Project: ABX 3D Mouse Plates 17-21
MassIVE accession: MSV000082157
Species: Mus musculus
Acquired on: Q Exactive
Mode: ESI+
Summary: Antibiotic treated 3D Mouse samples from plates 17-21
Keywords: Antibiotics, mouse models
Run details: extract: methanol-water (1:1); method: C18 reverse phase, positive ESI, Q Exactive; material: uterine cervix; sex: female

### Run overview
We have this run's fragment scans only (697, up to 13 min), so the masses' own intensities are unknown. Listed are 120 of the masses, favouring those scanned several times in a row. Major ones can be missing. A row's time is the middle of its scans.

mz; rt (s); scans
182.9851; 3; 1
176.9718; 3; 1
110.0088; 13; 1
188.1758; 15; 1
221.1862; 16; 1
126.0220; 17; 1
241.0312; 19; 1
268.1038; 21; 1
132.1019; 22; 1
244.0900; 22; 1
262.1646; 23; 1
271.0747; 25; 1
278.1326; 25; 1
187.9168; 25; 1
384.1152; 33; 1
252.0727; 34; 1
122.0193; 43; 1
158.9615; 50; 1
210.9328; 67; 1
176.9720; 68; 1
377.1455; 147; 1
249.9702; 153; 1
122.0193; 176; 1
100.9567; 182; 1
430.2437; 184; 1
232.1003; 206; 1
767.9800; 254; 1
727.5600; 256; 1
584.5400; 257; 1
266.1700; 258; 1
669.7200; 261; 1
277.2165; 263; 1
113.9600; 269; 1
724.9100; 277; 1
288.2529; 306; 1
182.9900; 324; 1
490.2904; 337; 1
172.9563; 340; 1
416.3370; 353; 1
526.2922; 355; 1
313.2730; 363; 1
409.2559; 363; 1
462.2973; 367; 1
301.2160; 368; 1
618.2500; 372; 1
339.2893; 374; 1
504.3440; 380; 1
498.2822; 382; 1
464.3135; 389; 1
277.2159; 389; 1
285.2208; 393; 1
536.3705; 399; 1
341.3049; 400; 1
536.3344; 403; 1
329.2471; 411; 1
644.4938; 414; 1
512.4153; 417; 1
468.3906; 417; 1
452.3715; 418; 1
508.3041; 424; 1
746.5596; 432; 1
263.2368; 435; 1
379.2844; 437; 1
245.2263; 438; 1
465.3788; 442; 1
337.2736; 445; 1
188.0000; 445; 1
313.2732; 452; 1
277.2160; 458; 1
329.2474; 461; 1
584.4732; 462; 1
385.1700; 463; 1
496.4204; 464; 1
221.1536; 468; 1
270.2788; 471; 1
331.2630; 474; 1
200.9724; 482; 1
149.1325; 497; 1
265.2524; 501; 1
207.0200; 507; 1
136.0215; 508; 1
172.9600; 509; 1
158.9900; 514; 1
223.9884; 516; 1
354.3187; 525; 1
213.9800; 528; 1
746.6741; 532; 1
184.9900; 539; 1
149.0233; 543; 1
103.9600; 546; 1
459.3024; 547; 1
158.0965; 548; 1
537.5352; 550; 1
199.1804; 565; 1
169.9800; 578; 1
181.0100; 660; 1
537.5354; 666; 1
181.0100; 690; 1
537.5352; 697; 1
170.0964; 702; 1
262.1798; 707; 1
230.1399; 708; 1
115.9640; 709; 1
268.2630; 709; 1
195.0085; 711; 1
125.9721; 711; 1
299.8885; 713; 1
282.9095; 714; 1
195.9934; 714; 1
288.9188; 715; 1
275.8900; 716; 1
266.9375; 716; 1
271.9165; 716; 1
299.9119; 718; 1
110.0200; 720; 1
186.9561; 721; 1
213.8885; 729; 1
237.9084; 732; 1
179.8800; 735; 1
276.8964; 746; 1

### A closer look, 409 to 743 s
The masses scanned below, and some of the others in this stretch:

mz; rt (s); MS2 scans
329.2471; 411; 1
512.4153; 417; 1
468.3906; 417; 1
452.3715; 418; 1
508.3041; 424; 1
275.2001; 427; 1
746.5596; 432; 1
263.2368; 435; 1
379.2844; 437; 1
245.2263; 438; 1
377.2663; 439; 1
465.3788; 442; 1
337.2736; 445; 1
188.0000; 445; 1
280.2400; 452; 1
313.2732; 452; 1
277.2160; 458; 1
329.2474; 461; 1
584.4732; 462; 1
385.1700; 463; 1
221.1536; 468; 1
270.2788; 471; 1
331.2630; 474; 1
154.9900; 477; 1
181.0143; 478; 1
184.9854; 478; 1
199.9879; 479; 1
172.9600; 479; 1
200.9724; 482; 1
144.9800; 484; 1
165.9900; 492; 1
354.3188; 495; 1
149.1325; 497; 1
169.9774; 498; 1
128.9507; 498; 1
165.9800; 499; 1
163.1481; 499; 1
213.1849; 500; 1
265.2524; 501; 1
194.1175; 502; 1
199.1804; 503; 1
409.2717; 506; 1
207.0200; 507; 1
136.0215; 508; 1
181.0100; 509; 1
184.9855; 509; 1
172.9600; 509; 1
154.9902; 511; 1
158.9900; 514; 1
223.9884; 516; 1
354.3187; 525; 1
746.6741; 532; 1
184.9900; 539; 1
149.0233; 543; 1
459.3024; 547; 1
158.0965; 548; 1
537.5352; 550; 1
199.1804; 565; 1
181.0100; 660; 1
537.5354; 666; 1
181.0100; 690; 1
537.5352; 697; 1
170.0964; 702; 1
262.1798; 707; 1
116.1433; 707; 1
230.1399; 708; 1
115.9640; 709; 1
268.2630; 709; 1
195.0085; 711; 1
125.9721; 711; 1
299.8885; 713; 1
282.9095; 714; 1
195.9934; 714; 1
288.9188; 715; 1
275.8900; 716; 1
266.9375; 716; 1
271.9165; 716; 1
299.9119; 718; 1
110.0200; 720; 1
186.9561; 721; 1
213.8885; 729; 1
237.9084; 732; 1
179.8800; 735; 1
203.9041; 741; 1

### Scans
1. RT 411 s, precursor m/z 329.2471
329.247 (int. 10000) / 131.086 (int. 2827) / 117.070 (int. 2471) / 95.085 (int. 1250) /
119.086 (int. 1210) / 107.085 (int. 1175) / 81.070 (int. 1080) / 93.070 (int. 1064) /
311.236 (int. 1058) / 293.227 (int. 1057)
Probably FA 22:5;O, C22H34O3, as [M+H-H2O]+. Confidence 0.79.
Annotated peaks: 81.070 = C6H9+ | 93.070 = C7H9+ | 95.085 = C7H11+ | 107.085 = C8H11+ | 117.070 = C9H9+ | 119.086 = C9H11+ | 131.086 = C10H11+ | 293.227 = C22H29+ (loss of 2 H2O) | 329.247 = C22H33O2+ (precursor)

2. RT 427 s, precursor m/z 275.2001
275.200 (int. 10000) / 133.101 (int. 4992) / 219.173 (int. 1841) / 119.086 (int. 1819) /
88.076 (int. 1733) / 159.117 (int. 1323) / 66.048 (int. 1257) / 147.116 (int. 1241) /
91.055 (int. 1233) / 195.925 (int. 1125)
Best ion formula, uncertain: C18H27O2+. Possibly formed in the source. Confidence 0.89.
Annotated peaks: 91.055 = C7H7+ | 119.086 = C9H11+ | 133.101 = C10H13+ | 147.116 = C11H15+ | 159.117 = C12H15+ | 275.200 = C18H27O2+ (precursor)

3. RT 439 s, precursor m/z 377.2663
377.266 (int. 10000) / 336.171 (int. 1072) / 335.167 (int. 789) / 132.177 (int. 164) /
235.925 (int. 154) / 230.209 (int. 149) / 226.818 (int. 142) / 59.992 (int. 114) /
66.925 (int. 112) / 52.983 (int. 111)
Ion formula C21H38NaO4+; adduct and structure open. Another ion of the same compound would help confirm this.

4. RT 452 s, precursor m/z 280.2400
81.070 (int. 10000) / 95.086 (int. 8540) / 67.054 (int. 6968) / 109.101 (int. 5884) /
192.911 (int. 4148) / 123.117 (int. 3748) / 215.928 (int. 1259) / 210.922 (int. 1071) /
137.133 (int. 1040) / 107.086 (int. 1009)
Best ion formula, uncertain: C16H35KN+. Another ion of the same compound would help confirm this.

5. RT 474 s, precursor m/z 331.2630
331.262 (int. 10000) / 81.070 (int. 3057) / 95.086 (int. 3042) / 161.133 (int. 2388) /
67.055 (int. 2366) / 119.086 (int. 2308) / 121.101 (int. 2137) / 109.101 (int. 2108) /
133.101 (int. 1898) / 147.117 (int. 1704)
Tentatively the lipid FA 22:4;O (C22H36O3, [M+H-H2O]+). Confidence 0.83.
Annotated peaks: 67.055 = C5H7+ | 81.070 = C6H9+ | 95.086 = C7H11+ | 109.101 = C8H13+ | 119.086 = C9H11+ | 121.101 = C9H13+ | 133.101 = C10H13+ | 147.117 = C11H15+ | 161.133 = C12H17+ | 331.262 = C22H35O2+ (precursor)

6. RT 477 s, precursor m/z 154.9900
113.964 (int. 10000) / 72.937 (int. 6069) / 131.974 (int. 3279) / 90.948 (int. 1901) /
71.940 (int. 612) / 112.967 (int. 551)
Likely inorganic or metal-containing ion. Confidence 0.80.

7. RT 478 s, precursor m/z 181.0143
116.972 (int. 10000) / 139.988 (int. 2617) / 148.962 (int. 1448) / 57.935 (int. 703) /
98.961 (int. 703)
Likely inorganic or metal-containing ion. Confidence 0.80.

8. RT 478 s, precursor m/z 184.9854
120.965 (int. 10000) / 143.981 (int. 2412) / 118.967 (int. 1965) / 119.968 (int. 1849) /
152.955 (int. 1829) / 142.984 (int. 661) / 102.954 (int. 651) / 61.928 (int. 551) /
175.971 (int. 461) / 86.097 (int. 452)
Likely inorganic or metal-containing ion. Confidence 0.80.

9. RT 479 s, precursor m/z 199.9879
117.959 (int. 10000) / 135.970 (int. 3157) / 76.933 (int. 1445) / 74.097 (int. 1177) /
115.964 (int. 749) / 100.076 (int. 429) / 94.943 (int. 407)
Likely inorganic or metal-containing ion. Confidence 0.80.

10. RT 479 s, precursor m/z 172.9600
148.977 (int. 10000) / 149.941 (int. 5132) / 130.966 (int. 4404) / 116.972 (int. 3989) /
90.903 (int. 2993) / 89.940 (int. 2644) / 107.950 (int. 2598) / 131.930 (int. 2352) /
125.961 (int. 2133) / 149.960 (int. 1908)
Likely inorganic or metal-containing ion. Confidence 0.80.

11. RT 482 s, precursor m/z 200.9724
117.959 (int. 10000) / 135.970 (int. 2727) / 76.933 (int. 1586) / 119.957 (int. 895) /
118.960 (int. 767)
Likely inorganic or metal-containing ion. Confidence 0.80.

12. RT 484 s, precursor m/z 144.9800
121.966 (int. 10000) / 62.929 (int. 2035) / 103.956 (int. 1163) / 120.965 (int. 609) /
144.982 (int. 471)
Likely inorganic or metal-containing ion. This scan alone may not settle the call. Confidence 0.78.

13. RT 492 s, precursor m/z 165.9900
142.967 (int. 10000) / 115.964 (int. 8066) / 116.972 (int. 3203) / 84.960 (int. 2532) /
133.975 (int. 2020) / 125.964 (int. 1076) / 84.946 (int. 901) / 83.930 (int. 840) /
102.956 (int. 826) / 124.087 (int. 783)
Likely inorganic or metal-containing ion. Confidence 0.80.

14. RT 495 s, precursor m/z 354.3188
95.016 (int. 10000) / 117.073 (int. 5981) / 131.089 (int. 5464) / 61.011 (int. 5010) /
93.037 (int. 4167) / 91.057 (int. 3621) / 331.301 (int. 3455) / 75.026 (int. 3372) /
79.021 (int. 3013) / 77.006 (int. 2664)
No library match. No confident formula.

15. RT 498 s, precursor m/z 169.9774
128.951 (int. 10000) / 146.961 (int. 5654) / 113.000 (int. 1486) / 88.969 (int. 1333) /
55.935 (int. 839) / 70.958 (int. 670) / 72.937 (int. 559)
Likely inorganic or metal-containing ion. Confidence 0.80.

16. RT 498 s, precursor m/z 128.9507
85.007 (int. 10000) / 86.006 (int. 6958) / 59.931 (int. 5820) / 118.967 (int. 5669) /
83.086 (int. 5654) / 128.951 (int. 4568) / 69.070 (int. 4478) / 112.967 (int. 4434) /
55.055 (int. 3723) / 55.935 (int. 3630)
Likely inorganic or metal-containing ion. Confidence 0.80.

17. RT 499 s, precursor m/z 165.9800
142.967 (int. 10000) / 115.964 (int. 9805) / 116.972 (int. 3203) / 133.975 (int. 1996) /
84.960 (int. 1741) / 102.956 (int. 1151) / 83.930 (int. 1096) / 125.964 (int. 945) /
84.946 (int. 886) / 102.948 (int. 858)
Likely inorganic or metal-containing ion. Confidence 0.80.

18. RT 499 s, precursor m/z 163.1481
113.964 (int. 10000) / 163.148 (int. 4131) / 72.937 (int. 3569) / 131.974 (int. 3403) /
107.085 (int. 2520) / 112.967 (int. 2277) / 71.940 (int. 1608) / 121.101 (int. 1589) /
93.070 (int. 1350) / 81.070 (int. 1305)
Ion formula C12H19+; adduct and structure open. This scan alone may not settle the call. Much of the strong signal is not assigned to this ion.

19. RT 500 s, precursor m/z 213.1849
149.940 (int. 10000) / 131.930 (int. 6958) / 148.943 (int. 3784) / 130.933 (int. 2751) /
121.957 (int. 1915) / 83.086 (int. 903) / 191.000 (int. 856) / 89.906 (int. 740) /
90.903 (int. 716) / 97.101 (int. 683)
Best ion formula, uncertain: C13H25O2+. Much of the strong signal is not assigned to this ion.

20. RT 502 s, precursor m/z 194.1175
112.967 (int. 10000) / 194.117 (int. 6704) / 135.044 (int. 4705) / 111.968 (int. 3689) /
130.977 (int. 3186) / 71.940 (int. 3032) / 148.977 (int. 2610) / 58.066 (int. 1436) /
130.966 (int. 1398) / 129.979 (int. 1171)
Best ion formula, uncertain: C11H16NO2+. Much of the strong signal is not assigned to this ion.

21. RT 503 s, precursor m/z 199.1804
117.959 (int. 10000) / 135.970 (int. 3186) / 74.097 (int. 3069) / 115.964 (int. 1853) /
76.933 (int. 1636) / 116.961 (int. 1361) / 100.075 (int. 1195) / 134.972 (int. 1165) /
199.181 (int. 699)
C11H23N2O+; most likely C11H22N2O as [M+H]+. No structure assigned. Much of the strong signal is not assigned to this ion.

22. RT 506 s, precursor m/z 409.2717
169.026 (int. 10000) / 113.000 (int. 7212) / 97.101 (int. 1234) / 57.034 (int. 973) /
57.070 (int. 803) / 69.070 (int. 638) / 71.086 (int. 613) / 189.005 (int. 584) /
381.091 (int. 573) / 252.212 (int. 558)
C20H42O6P+; most likely C20H41O6P as [M+H]+. No structure assigned. Confidence 0.88.
Annotated peaks: 57.034 = C3H5O+ | 57.070 = C4H9+ | 69.070 = C5H9+ | 71.086 = C5H11+ | 97.101 = C7H13+ | 113.000 = CH6O4P+ | 169.026 = C4H10O5P+
Possible structures for C20H41O6P [M+H]+ (probability): CCCCCCCCCCCCCCCC1OCC(COP(=O)(O)OC)O1 (in silico), p=0.19 | other, p=0.81

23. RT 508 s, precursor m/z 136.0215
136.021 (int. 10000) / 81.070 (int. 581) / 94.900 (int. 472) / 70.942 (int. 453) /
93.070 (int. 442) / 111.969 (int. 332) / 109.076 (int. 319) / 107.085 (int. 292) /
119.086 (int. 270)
Likely inorganic or metal-containing ion. This scan alone may not settle the call. Confidence 0.78.

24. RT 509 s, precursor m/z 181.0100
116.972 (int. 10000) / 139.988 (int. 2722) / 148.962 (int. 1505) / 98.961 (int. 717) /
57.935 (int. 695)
Likely inorganic or metal-containing ion. Confidence 0.80.

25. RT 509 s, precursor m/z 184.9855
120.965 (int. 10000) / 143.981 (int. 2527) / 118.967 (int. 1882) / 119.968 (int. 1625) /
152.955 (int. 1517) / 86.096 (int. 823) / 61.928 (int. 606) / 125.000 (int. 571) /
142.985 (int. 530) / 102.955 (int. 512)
Likely inorganic or metal-containing ion. Confidence 0.80.

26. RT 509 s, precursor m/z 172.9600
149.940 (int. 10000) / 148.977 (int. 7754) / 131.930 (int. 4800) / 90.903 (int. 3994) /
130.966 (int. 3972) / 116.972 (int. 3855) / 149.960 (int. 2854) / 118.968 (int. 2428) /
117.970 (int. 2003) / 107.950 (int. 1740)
Likely inorganic or metal-containing ion. Confidence 0.80.

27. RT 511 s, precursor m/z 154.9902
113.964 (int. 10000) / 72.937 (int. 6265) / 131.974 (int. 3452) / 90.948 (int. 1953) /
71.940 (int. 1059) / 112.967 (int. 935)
Likely inorganic or metal-containing ion. Confidence 0.80.

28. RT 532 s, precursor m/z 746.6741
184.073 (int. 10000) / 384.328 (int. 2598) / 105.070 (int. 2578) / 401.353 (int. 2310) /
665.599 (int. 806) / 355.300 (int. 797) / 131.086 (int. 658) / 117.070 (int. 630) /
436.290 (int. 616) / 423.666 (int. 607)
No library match. No confident formula. By mass alone: 131.086 C10H11+, 117.070 C9H9+, 105.070 C8H9+.

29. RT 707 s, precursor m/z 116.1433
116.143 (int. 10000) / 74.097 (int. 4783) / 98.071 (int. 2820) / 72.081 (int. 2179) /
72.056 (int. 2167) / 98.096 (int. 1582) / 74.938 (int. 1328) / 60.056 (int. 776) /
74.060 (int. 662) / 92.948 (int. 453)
C7H18N+; most likely C7H17N as [M+H]+. No structure assigned.

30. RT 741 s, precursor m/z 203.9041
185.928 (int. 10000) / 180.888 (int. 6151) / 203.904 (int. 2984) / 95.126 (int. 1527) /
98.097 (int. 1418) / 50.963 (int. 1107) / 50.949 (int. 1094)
Likely inorganic or metal-containing ion. Confidence 0.65.

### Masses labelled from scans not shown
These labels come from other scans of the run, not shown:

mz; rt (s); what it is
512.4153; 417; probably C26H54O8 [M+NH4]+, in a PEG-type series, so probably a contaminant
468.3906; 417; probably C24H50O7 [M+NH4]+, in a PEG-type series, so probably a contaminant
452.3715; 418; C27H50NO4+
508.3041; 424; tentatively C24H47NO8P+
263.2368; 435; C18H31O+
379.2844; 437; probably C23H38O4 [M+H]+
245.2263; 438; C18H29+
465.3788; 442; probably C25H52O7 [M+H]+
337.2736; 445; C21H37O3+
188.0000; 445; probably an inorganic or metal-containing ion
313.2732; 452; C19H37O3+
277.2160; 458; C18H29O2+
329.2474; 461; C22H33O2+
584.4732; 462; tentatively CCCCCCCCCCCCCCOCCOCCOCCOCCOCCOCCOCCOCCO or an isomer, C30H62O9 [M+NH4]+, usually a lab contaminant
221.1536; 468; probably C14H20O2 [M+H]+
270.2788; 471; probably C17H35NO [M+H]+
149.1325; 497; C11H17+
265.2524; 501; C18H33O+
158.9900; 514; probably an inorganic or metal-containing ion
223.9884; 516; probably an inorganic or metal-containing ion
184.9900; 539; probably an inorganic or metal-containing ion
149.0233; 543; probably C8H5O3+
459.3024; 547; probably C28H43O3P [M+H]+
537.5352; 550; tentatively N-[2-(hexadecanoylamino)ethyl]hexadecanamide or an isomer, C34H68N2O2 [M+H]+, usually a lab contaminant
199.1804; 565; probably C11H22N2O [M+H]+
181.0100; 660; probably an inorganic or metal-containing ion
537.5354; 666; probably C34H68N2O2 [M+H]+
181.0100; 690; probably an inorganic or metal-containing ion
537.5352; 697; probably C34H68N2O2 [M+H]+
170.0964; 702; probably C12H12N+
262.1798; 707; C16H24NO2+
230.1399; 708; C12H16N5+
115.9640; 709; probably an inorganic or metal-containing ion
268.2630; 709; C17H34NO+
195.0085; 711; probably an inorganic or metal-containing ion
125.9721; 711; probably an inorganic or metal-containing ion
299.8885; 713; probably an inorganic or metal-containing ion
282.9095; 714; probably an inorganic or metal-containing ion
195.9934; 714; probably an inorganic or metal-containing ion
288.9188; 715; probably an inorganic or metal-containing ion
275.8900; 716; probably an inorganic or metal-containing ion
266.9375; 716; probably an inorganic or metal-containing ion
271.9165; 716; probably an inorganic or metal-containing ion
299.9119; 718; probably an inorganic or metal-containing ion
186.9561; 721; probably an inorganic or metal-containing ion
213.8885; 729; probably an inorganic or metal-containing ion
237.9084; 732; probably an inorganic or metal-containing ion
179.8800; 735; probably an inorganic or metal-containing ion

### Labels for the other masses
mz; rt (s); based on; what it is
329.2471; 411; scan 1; likely FA 22:5;O, C22H34O3 [M+H-H2O]+
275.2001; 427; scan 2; tentatively C18H27O2+
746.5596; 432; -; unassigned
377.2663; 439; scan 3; probably C21H38NaO4+
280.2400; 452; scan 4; tentatively C16H35KN+
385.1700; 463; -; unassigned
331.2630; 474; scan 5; tentatively FA 22:4;O, C22H36O3 [M+H-H2O]+
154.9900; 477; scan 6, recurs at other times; probably an inorganic or metal-containing ion (perhaps background, or a peak's tail)
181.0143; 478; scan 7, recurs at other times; probably an inorganic or metal-containing ion (perhaps background, or a peak's tail)
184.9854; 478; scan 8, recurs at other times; probably an inorganic or metal-containing ion (perhaps background, or a peak's tail)
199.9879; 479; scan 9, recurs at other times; probably an inorganic or metal-containing ion (perhaps background, or a peak's tail)
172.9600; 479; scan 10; probably an inorganic or metal-containing ion
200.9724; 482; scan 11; probably an inorganic or metal-containing ion
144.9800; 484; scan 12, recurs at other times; probably an inorganic or metal-containing ion (perhaps background, or a peak's tail)
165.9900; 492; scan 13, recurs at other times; probably an inorganic or metal-containing ion (perhaps background, or a peak's tail)
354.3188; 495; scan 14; unassigned
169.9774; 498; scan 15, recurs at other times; probably an inorganic or metal-containing ion (perhaps background, or a peak's tail)
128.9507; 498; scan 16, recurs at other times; probably an inorganic or metal-containing ion (perhaps background, or a peak's tail)
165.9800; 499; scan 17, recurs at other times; probably an inorganic or metal-containing ion (perhaps background, or a peak's tail)
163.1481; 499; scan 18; probably C12H19+ (the spectrum may be mixed)
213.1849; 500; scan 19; tentatively C13H25O2+ (the spectrum may be mixed)
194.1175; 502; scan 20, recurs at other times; tentatively C11H16NO2+ (the spectrum may be mixed) (perhaps background, or a peak's tail)
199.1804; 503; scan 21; probably C11H22N2O [M+H]+ (the spectrum may be mixed)
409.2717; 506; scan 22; probably C20H41O6P [M+H]+
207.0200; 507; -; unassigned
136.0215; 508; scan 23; probably an inorganic or metal-containing ion
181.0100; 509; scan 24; probably an inorganic or metal-containing ion
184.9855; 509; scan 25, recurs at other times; probably an inorganic or metal-containing ion (perhaps background, or a peak's tail)
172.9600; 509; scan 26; probably an inorganic or metal-containing ion
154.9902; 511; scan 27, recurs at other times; probably an inorganic or metal-containing ion (perhaps background, or a peak's tail)
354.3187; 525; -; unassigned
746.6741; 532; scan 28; unassigned
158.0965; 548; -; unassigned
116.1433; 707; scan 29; probably C7H17N [M+H]+
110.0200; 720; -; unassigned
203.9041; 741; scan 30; probably an inorganic or metal-containing ion